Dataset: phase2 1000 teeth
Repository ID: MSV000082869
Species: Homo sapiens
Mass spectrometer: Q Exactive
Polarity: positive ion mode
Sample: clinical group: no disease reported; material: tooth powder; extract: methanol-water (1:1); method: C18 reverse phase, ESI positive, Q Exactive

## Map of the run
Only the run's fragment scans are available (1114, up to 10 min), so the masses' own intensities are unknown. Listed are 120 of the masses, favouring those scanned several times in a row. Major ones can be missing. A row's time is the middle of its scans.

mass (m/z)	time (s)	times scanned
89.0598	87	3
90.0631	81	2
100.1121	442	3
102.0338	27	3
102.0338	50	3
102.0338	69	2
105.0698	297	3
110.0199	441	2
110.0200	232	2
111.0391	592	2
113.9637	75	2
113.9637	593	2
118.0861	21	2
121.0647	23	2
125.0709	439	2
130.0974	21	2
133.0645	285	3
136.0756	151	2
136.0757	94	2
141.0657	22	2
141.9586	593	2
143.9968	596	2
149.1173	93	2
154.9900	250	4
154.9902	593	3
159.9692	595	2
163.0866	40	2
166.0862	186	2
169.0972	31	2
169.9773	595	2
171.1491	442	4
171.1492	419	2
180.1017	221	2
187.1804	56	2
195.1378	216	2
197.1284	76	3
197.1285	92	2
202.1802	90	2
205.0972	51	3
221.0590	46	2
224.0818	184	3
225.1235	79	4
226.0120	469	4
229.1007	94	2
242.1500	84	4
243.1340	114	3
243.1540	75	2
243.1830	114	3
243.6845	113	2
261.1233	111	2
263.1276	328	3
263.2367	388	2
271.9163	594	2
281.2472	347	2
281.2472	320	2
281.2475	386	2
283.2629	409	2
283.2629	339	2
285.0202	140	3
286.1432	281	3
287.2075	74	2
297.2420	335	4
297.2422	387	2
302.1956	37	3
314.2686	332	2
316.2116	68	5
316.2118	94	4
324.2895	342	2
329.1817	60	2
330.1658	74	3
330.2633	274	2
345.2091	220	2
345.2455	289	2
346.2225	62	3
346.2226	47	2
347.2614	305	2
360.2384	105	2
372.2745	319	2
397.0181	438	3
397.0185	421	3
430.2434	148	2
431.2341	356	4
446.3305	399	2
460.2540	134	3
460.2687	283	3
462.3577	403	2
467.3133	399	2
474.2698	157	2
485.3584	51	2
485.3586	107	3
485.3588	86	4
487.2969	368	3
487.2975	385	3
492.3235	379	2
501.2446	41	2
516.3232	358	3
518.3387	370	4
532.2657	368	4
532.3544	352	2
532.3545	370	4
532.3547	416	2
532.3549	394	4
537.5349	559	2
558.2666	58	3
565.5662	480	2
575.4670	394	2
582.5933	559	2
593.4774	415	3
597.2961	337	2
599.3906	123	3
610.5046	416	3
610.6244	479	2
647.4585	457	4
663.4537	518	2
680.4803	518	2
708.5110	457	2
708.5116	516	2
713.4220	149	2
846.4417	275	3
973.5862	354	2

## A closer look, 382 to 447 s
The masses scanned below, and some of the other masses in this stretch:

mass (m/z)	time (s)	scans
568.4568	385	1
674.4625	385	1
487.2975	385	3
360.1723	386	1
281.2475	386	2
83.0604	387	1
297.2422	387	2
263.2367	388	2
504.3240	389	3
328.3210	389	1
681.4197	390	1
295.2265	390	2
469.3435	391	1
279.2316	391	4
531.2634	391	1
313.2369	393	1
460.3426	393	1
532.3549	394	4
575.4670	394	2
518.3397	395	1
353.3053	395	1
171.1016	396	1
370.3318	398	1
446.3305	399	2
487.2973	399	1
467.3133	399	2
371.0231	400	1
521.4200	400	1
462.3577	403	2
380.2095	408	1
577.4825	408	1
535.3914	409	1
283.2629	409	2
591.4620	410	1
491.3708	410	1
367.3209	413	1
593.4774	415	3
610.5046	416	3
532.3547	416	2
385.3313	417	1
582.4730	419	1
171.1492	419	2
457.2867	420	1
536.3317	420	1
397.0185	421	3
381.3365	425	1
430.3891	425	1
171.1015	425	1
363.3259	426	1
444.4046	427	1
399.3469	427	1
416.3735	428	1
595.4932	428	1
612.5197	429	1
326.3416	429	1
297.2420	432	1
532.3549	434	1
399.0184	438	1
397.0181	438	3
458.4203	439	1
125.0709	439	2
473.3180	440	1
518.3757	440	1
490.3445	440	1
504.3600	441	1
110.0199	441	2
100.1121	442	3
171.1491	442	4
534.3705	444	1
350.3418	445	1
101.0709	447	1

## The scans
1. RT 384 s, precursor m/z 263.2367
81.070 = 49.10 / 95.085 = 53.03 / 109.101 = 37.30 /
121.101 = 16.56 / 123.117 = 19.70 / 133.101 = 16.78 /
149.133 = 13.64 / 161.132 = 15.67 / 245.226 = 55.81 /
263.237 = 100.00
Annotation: The ion is C18H31O+. Likely class: Fatty Acyls. May be an in-source fragment.
Peak assignments:
263.237 C18H31O+ precursor
245.226 C18H29+ loss of H2O
161.132 C12H17+ loss of C6H14O
149.133 C11H17+ loss of C7H14O
133.101 C10H13+ loss of C8H18O
123.117 C9H15+ loss of C9H16O
121.101 C9H13+ loss of C9H18O
109.101 C8H13+ loss of C10H18O
95.085 C7H11+ loss of C11H20O
81.070 C6H9+ loss of C12H22O

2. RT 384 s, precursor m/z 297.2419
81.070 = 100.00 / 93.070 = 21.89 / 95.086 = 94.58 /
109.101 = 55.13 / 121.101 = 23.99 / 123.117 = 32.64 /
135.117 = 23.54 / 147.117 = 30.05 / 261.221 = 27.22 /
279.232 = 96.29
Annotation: The ion is C18H33O3+.
Peak assignments:
279.232 C18H31O2+ loss of H2O
261.221 C18H29O+ loss of 2 H2O
147.117 C11H15+
135.117 C10H15+ loss of C8H18O3
123.117 C9H15+ loss of C9H18O3
121.101 C9H13+ loss of C9H20O3
109.101 C8H13+ loss of C10H20O3
95.086 C7H11+
93.070 C7H9+
81.070 C6H9+

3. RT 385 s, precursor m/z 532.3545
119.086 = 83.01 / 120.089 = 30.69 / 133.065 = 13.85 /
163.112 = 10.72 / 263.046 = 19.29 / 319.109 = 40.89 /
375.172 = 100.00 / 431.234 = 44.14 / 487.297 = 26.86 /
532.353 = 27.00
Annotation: Mass differences fit C2H7N to 487.297. Small ions: 119.086 C9H11+. No formula scored well. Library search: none.

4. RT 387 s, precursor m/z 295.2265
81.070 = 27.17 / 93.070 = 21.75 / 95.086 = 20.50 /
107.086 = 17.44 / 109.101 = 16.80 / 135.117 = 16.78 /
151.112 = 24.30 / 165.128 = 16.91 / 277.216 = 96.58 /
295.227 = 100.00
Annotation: Tentatively the lipid FA 18:3;O (C18H30O3, [M+H]+).
Peak assignments:
295.227 C18H31O3+ precursor
277.216 C18H29O2+ loss of H2O
165.128 C11H17O+ loss of C7H14O2
151.112 C10H15O+ loss of C8H16O2
135.117 C10H15+ loss of C8H16O3
109.101 C8H13+ loss of C10H18O3
107.086 C8H11+ loss of C10H20O3
95.086 C7H11+
93.070 C7H9+
81.070 C6H9+

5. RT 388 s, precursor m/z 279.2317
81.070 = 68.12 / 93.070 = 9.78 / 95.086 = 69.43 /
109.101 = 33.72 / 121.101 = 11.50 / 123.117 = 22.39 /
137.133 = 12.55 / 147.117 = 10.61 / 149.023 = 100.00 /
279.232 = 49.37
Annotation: The ion is C18H31O2+. Likely class: Fatty Acyls.
Peak assignments:
279.232 C18H31O2+ precursor
147.117 C11H15+ loss of C7H16O2
137.133 C10H17+ loss of C8H14O2
123.117 C9H15+ loss of C9H16O2
121.101 C9H13+ loss of C9H18O2
109.101 C8H13+ loss of C10H18O2
95.086 C7H11+ loss of C11H20O2
93.070 C7H9+ loss of C11H22O2
81.070 C6H9+ loss of C12H22O2

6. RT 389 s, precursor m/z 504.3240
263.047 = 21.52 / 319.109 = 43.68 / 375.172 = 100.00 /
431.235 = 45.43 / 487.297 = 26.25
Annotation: [M+NH4]+ of C29H43O4P; best candidate, uncertain: CC(C)(C)c1cc2c(c(C(C)(C)C)c1)OP(=O)(O)Oc1c(cc(C(C)(C)C)cc1C(C)(C)C)C2.
Peak assignments:
487.297 C29H44O4P+ loss of NH3
431.235 C25H36O4P+ loss of C4H11N
375.172 C21H28O4P+ loss of C8H19N
319.109 C17H20O4P+ loss of C12H27N
263.047 C13H12O4P+
Structure candidates for C29H43O4P [M+NH4]+, most likely first:
63% CC(C)(C)c1cc2c(c(C(C)(C)C)c1)OP(=O)(O)Oc1c(cc(C(C)(C)C)cc1C(C)(C)C)C2
37% other

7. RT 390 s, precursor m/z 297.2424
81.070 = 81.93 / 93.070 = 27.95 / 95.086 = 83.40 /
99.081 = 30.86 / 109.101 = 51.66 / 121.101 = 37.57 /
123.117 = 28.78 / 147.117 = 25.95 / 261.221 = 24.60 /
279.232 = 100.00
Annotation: The ion is C18H33O3+.
Peak assignments:
279.232 C18H31O2+ loss of H2O
261.221 C18H29O+ loss of 2 H2O
147.117 C11H15+
123.117 C9H15+ loss of C9H18O3
121.101 C9H13+ loss of C9H20O3
109.101 C8H13+ loss of C10H20O3
99.081 C6H11O+ loss of C12H22O2
95.086 C7H11+
93.070 C7H9+
81.070 C6H9+

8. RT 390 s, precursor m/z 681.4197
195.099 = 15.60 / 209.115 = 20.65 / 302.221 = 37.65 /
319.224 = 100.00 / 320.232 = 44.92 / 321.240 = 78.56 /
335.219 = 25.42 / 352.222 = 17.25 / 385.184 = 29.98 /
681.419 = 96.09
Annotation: Ranked ion formulas (unconfirmed): C35H62NaO11+ 0.10. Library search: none.

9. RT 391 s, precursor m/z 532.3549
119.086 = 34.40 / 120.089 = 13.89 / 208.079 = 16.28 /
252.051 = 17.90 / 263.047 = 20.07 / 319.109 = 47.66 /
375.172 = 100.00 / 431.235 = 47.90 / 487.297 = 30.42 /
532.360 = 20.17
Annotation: Mass differences fit C2H7N to 487.297. Small ions: 119.086 C9H11+. No formula scored well. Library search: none.

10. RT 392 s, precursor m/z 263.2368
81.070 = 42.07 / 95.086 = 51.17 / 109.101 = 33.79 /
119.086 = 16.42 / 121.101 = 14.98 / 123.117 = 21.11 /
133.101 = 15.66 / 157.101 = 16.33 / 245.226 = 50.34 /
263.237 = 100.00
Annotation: The ion is C18H31O+. Likely class: Fatty Acyls. May be an in-source fragment.
Peak assignments:
263.237 C18H31O+ precursor
245.226 C18H29+ loss of H2O
133.101 C10H13+ loss of C8H18O
123.117 C9H15+ loss of C9H16O
121.101 C9H13+ loss of C9H18O
119.086 C9H11+ loss of C9H20O
109.101 C8H13+ loss of C10H18O
95.086 C7H11+ loss of C11H20O
81.070 C6H9+ loss of C12H22O

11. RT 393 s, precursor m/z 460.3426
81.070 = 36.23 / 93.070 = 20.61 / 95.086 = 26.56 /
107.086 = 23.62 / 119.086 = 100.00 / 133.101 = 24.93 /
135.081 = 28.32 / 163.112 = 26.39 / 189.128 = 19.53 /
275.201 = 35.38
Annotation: Best ion formula, uncertain: C28H46NO4+.
Peak assignments:
275.201 C18H27O2+ loss of C10H19NO2
189.128 C13H17O+
163.112 C11H15O+
135.081 C9H11O+
133.101 C10H13+
119.086 C9H11+
107.086 C8H11+
95.086 C7H11+
93.070 C7H9+
81.070 C6H9+

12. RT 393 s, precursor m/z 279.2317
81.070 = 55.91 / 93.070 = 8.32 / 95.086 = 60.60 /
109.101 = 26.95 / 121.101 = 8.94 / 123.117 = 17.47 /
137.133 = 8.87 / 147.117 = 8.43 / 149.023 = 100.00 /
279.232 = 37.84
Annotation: The ion is C18H31O2+. Likely class: Fatty Acyls.
Peak assignments:
279.232 C18H31O2+ precursor
147.117 C11H15+ loss of C7H16O2
137.133 C10H17+ loss of C8H14O2
123.117 C9H15+ loss of C9H16O2
121.101 C9H13+ loss of C9H18O2
109.101 C8H13+ loss of C10H18O2
95.086 C7H11+ loss of C11H20O2
93.070 C7H9+ loss of C11H22O2
81.070 C6H9+ loss of C12H22O2

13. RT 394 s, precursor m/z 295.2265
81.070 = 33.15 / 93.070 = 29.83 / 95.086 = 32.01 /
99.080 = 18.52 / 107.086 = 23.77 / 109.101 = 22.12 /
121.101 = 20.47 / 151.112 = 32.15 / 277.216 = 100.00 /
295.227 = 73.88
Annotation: C18H31O3+; most likely C18H30O3 as [M+H]+. No structure assigned.
Peak assignments:
295.227 C18H31O3+ precursor
277.216 C18H29O2+ loss of H2O
151.112 C10H15O+ loss of C8H16O2
121.101 C9H13+ loss of C9H18O3
109.101 C8H13+ loss of C10H18O3
107.086 C8H11+ loss of C10H20O3
99.080 C6H11O+ loss of C12H20O2
95.086 C7H11+
93.070 C7H9+
81.070 C6H9+

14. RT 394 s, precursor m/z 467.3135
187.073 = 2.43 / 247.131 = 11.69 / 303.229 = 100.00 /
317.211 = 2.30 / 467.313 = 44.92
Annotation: Best ion formula, uncertain: C30H43O4+. A better scan would help confirm this.

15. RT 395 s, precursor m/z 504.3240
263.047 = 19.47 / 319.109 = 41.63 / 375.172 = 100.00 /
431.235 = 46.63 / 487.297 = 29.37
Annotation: [M+NH4]+ of C29H43O4P; best candidate, uncertain: CC(C)(C)c1cc2c(c(C(C)(C)C)c1)OP(=O)(O)Oc1c(cc(C(C)(C)C)cc1C(C)(C)C)C2.
Peak assignments:
487.297 C29H44O4P+ loss of NH3
431.235 C25H36O4P+ loss of C4H11N
375.172 C21H28O4P+ loss of C8H19N
319.109 C17H20O4P+ loss of C12H27N
263.047 C13H12O4P+
Structure candidates for C29H43O4P [M+NH4]+, most likely first:
63% CC(C)(C)c1cc2c(c(C(C)(C)C)c1)OP(=O)(O)Oc1c(cc(C(C)(C)C)cc1C(C)(C)C)C2
37% other

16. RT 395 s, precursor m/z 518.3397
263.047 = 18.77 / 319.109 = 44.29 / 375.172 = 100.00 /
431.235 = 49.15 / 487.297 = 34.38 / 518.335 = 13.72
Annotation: Mass differences fit CH5N to 487.297. Ranked ion formulas (unconfirmed): C30H49NO4P+ 0.10. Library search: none.

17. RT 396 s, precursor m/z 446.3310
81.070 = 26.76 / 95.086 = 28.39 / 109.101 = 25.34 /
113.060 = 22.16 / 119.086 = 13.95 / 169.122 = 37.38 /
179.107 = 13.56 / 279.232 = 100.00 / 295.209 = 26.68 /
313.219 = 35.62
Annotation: Small ions: 169.122 C10H17O2+, 119.086 C9H11+, 113.060 C6H9O2+, 109.101 C8H13+, 95.086 C7H11+, 81.070 C6H9+. Ranked ion formulas (unconfirmed): C24H48NO4S+ 0.28. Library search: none.

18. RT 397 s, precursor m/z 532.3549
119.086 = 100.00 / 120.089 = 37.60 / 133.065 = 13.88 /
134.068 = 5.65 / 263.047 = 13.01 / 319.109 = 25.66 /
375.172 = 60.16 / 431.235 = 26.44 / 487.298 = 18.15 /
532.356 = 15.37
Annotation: Mass differences fit C2H7N to 487.298. Small ions: 119.086 C9H11+. No formula scored well. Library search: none.

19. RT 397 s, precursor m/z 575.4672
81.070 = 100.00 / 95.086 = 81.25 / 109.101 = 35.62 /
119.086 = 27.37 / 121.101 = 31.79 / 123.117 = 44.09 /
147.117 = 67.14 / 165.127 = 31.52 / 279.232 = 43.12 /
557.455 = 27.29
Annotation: Best ion formula, uncertain: C36H63O5+.
Peak assignments:
557.455 C36H61O4+ loss of H2O
279.232 C18H31O2+
165.127 C11H17O+
147.117 C11H15+
123.117 C9H15+
121.101 C9H13+
119.086 C9H11+
109.101 C8H13+
95.086 C7H11+
81.070 C6H9+

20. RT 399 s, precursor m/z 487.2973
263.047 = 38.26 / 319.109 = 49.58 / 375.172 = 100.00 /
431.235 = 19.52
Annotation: [M+H]+ of C29H43O4P; best candidate, uncertain: CC(C)(C)c1cc2c(c(C(C)(C)C)c1)OP(=O)(O)Oc1c(cc(C(C)(C)C)cc1C(C)(C)C)C2. Likely class: Organic phosphoric acids and derivatives.
Peak assignments:
431.235 C25H36O4P+ loss of C4H8
375.172 C21H28O4P+ loss of C8H16
319.109 C17H20O4P+ loss of C12H24
263.047 C13H12O4P+
Structure candidates for C29H43O4P [M+H]+, most likely first:
54% CC(C)(C)c1cc2c(c(C(C)(C)C)c1)OP(=O)(O)Oc1c(cc(C(C)(C)C)cc1C(C)(C)C)C2
4% CC(C)(C)c1ccc2c(C(C)(C)C)c1Cc1c(C(C)(C)C)ccc(c1C(C)(C)C)OP(=O)(O)O2
4% COP1(=O)Oc2c(cc(C(C)(C)C)cc2C(C)(C)C)-c2cc(C(C)(C)C)cc(C(C)(C)C)c2O1
4% CC(C)(C)c1cc2c(c(C(C)(C)C)c1)Cc1c(cc(C(C)(C)C)cc1C(C)(C)C)OP(=O)(O)O2
34% other

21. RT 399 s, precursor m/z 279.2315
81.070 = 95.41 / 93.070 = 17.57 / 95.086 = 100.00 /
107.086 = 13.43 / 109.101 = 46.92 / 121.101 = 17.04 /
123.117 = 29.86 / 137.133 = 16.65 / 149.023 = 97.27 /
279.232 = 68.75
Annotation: The ion is C18H31O2+. Likely class: Fatty Acyls.
Peak assignments:
279.232 C18H31O2+ precursor
137.133 C10H17+ loss of C8H14O2
123.117 C9H15+ loss of C9H16O2
121.101 C9H13+ loss of C9H18O2
109.101 C8H13+ loss of C10H18O2
107.086 C8H11+ loss of C10H20O2
95.086 C7H11+ loss of C11H20O2
93.070 C7H9+ loss of C11H22O2
81.070 C6H9+ loss of C12H22O2

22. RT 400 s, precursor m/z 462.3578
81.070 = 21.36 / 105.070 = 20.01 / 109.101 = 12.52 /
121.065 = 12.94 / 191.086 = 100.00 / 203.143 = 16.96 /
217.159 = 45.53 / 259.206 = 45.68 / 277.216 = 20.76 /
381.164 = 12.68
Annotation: Best ion formula, uncertain: C28H48NO4+.
Peak assignments:
277.216 C18H29O2+ loss of C10H19NO2
259.206 C18H27O+
217.159 C15H21O+
203.143 C14H19O+
191.086 C15H11+
121.065 C8H9O+
109.101 C8H13+
105.070 C8H9+
81.070 C6H9+

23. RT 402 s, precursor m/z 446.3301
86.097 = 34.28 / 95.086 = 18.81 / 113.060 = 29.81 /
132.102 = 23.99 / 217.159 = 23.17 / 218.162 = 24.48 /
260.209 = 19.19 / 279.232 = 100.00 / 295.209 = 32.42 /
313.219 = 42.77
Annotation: Small ions: 132.102 C6H14NO2+, 113.060 C6H9O2+, 95.086 C7H11+, 86.097 C5H12N+. Possible markers: 86.097 (leucine or isoleucine immonium). Ranked ion formulas (unconfirmed): C24H48NO4S+ 0.15. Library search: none.

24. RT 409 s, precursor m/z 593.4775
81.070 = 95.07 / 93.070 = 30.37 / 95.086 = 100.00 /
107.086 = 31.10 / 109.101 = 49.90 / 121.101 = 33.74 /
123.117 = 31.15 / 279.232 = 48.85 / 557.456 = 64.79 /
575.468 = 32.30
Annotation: Best ion formula, uncertain: C36H65O6+.
Peak assignments:
575.468 C36H63O5+ loss of H2O
557.456 C36H61O4+ loss of 2 H2O
279.232 C18H31O2+
123.117 C9H15+
121.101 C9H13+
109.101 C8H13+
107.086 C8H11+
95.086 C7H11+
93.070 C7H9+
81.070 C6H9+

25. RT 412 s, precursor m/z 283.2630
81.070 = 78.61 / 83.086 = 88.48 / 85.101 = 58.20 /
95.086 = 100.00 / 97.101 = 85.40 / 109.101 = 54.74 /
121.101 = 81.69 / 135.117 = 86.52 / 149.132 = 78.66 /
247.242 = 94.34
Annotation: The ion is C18H35O2+.
Peak assignments:
247.242 C18H31+ loss of 2 H2O
149.132 C11H17+
135.117 C10H15+
121.101 C9H13+
109.101 C8H13+ loss of C10H22O2
97.101 C7H13+ loss of C11H22O2
95.086 C7H11+ loss of C11H24O2
85.101 C6H13+ loss of C12H22O2
83.086 C6H11+
81.070 C6H9+

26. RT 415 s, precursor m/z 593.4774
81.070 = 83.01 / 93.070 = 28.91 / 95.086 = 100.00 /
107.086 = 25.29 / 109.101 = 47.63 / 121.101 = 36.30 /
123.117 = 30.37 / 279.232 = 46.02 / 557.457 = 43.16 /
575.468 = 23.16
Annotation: Best ion formula, uncertain: C36H65O6+.
Peak assignments:
575.468 C36H63O5+ loss of H2O
557.457 C36H61O4+ loss of 2 H2O
279.232 C18H31O2+
123.117 C9H15+
121.101 C9H13+
109.101 C8H13+
107.086 C8H11+
95.086 C7H11+
93.070 C7H9+
81.070 C6H9+

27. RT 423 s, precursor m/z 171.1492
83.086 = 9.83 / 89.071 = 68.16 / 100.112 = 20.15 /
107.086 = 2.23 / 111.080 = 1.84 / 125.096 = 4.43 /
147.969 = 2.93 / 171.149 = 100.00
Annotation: C9H19N2O+; most likely C9H18N2O as [M+H]+. No structure assigned.
Peak assignments:
171.149 C9H19N2O+ precursor
125.096 C8H13O+ loss of CH6N2
100.112 C6H14N+ loss of C3H5NO
89.071 C3H9N2O+ loss of C6H10
83.086 C6H11+ loss of C3H8N2O
Structure candidates for C9H18N2O [M+H]+, most likely first:
24% 1-Cyclohexyl-3-ethylurea, CCNC(=O)NC1CCCCC1
7% 2-amino-N-cyclohexylpropanamide, CC(N)C(=O)NC1CCCCC1
69% other

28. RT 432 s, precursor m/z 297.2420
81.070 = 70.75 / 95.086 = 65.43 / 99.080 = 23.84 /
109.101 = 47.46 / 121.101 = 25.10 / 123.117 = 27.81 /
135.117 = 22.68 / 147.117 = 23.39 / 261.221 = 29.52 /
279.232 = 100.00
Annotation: The ion is C18H33O3+.
Peak assignments:
279.232 C18H31O2+ loss of H2O
261.221 C18H29O+ loss of 2 H2O
147.117 C11H15+
135.117 C10H15+ loss of C8H18O3
123.117 C9H15+ loss of C9H18O3
121.101 C9H13+ loss of C9H20O3
109.101 C8H13+ loss of C10H20O3
99.080 C6H11O+ loss of C12H22O2
95.086 C7H11+
81.070 C6H9+

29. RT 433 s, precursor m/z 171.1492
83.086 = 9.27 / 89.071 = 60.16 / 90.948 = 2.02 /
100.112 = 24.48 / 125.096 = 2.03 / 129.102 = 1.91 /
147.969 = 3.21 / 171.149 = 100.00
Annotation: C9H19N2O+; most likely C9H18N2O as [M+H]+. No structure assigned.
Peak assignments:
171.149 C9H19N2O+ precursor
100.112 C6H14N+ loss of C3H5NO
89.071 C3H9N2O+ loss of C6H10
83.086 C6H11+ loss of C3H8N2O
Structure candidates for C9H18N2O [M+H]+, most likely first:
24% 1-Cyclohexyl-3-ethylurea, CCNC(=O)NC1CCCCC1
7% 2-amino-N-cyclohexylpropanamide, CC(N)C(=O)NC1CCCCC1
69% other

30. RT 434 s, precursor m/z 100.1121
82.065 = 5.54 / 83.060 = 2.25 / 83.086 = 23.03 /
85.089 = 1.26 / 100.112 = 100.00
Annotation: The ion is C6H14N+.
Peak assignments:
100.112 C6H14N+ precursor
83.086 C6H11+ loss of NH3

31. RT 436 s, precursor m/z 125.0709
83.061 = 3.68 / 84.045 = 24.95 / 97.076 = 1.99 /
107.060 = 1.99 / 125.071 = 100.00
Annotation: The ion is C6H9N2O+.
Peak assignments:
125.071 C6H9N2O+ precursor
107.060 C6H7N2+ loss of H2O
97.076 C5H9N2+ loss of CO
84.045 C4H6NO+ loss of C2H3N
83.061 C4H7N2+ loss of C2H2O

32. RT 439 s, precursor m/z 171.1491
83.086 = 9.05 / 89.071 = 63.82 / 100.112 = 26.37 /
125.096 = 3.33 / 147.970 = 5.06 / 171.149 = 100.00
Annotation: C9H19N2O+; most likely C9H18N2O as [M+H]+. No structure assigned.
Peak assignments:
171.149 C9H19N2O+ precursor
125.096 C8H13O+ loss of CH6N2
100.112 C6H14N+ loss of C3H5NO
89.071 C3H9N2O+ loss of C6H10
83.086 C6H11+ loss of C3H8N2O
Structure candidates for C9H18N2O [M+H]+, most likely first:
24% 1-Cyclohexyl-3-ethylurea, CCNC(=O)NC1CCCCC1
7% 2-amino-N-cyclohexylpropanamide, CC(N)C(=O)NC1CCCCC1
69% other

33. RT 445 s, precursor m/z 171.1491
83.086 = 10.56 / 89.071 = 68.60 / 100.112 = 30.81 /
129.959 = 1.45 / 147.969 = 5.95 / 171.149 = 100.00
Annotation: C9H19N2O+; most likely C9H18N2O as [M+H]+. No structure assigned.
Peak assignments:
171.149 C9H19N2O+ precursor
100.112 C6H14N+ loss of C3H5NO
89.071 C3H9N2O+ loss of C6H10
83.086 C6H11+ loss of C3H8N2O
Structure candidates for C9H18N2O [M+H]+, most likely first:
24% 1-Cyclohexyl-3-ethylurea, CCNC(=O)NC1CCCCC1
7% 2-amino-N-cyclohexylpropanamide, CC(N)C(=O)NC1CCCCC1
69% other

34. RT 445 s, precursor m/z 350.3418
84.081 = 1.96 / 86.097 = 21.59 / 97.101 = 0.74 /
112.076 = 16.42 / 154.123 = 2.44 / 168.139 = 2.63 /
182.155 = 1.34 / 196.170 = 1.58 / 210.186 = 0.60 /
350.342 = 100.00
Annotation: Tentatively the lipid FA 18:1 amide of piperidine (C23H43NO, [M+H]+).
Peak assignments:
350.342 C23H44NO+ precursor
196.170 C12H22NO+ loss of C11H22
182.155 C11H20NO+ loss of C12H24
168.139 C10H18NO+ loss of C13H26
154.123 C9H16NO+ loss of C14H28
112.076 C6H10NO+
86.097 C5H12N+
84.081 C5H10N+

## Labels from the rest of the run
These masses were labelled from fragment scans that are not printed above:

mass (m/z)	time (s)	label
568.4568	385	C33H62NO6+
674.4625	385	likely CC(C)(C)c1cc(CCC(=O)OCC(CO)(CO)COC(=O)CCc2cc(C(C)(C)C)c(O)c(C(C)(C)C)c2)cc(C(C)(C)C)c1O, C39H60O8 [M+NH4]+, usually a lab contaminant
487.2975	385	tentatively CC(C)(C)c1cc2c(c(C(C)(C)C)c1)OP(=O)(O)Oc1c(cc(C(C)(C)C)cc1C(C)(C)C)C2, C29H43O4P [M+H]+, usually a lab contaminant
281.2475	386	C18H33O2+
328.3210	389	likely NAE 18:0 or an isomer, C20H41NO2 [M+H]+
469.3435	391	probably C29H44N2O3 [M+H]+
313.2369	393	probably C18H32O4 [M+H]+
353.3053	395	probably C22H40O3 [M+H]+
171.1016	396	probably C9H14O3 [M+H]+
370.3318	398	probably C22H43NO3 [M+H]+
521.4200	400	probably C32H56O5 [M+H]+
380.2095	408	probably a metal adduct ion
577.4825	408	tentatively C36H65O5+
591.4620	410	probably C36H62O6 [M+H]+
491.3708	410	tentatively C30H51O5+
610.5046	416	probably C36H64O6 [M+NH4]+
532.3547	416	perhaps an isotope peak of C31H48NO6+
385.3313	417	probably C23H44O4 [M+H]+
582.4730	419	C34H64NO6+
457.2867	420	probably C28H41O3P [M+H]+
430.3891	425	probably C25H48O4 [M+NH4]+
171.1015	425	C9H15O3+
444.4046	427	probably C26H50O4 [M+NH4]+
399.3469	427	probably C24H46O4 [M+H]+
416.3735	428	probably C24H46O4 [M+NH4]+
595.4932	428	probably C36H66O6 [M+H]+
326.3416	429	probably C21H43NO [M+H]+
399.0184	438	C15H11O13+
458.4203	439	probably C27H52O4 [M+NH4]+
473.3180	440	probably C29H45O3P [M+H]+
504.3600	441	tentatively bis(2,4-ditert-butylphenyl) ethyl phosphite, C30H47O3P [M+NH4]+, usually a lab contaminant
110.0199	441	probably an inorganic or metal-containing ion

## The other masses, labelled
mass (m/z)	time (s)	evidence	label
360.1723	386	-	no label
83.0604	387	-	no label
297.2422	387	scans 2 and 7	C18H33O3+
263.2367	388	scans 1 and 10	C18H31O+
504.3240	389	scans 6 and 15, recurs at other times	tentatively CC(C)(C)c1cc2c(c(C(C)(C)C)c1)OP(=O)(O)Oc1c(cc(C(C)(C)C)cc1C(C)(C)C)C2, C29H43O4P [M+NH4]+, usually a lab contaminant (perhaps background, or a peak's tail)
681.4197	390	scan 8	no label
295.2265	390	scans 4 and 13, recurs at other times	tentatively FA 18:3;O, C18H30O3 [M+H]+ (perhaps background, or a peak's tail)
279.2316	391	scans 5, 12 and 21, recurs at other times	C18H31O2+ (perhaps background, or a peak's tail)
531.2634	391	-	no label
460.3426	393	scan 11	tentatively C28H46NO4+
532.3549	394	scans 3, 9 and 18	no label
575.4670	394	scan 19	tentatively C36H63O5+
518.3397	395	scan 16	no label
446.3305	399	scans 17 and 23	no label
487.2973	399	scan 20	tentatively CC(C)(C)c1cc2c(c(C(C)(C)C)c1)OP(=O)(O)Oc1c(cc(C(C)(C)C)cc1C(C)(C)C)C2, C29H43O4P [M+H]+, usually a lab contaminant
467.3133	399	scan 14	tentatively C30H43O4+
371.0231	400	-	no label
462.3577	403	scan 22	tentatively C28H48NO4+
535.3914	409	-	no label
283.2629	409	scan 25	C18H35O2+
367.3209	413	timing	probably [M+H-H2O]+ of the molecule that gives 385.3313 (C23H44O4)
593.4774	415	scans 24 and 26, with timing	probably [M+H]+ of the molecule that gives 610.5046 (C36H64O6)
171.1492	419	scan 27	probably C9H18N2O [M+H]+
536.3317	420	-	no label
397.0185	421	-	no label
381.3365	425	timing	probably [M+H-H2O]+ of the molecule that gives 399.3469 (C24H46O4)
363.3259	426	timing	probably [M+H-2H2O]+ of the molecule that gives 399.3469 (C24H46O4)
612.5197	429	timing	probably [M+NH4]+ of the molecule that gives 595.4932 (C36H66O6)
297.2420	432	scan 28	C18H33O3+
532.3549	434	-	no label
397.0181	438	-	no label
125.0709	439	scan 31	C6H9N2O+
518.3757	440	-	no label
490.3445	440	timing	probably [M+NH4]+ of the molecule that gives 473.3180 (C29H45O3P)
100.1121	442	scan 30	C6H14N+
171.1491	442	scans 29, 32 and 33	probably C9H18N2O [M+H]+
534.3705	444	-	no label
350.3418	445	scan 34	tentatively FA 18:1 amide of piperidine, C23H43NO [M+H]+
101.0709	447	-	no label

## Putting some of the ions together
- At 416 s, 2 masses probably come from one molecule, C36H64O6: 610.5046 [M+NH4]+ and 593.4774 [M+H]+.
- At 417 s, 2 masses probably come from one molecule, C23H44O4: 385.3313 [M+H]+ and 367.3209 [M+H-H2O]+.
- At 427 s, 3 masses probably come from one molecule, C24H46O4: 399.3469 [M+H]+, 381.3365 [M+H-H2O]+ and 363.3259 [M+H-2H2O]+.
- At 428 s, 2 masses probably come from one molecule, C36H66O6: 595.4932 [M+H]+ and 612.5197 [M+NH4]+.
- At 440 s, 2 masses probably come from one molecule, C29H45O3P: 473.3180 [M+H]+ and 490.3445 [M+NH4]+.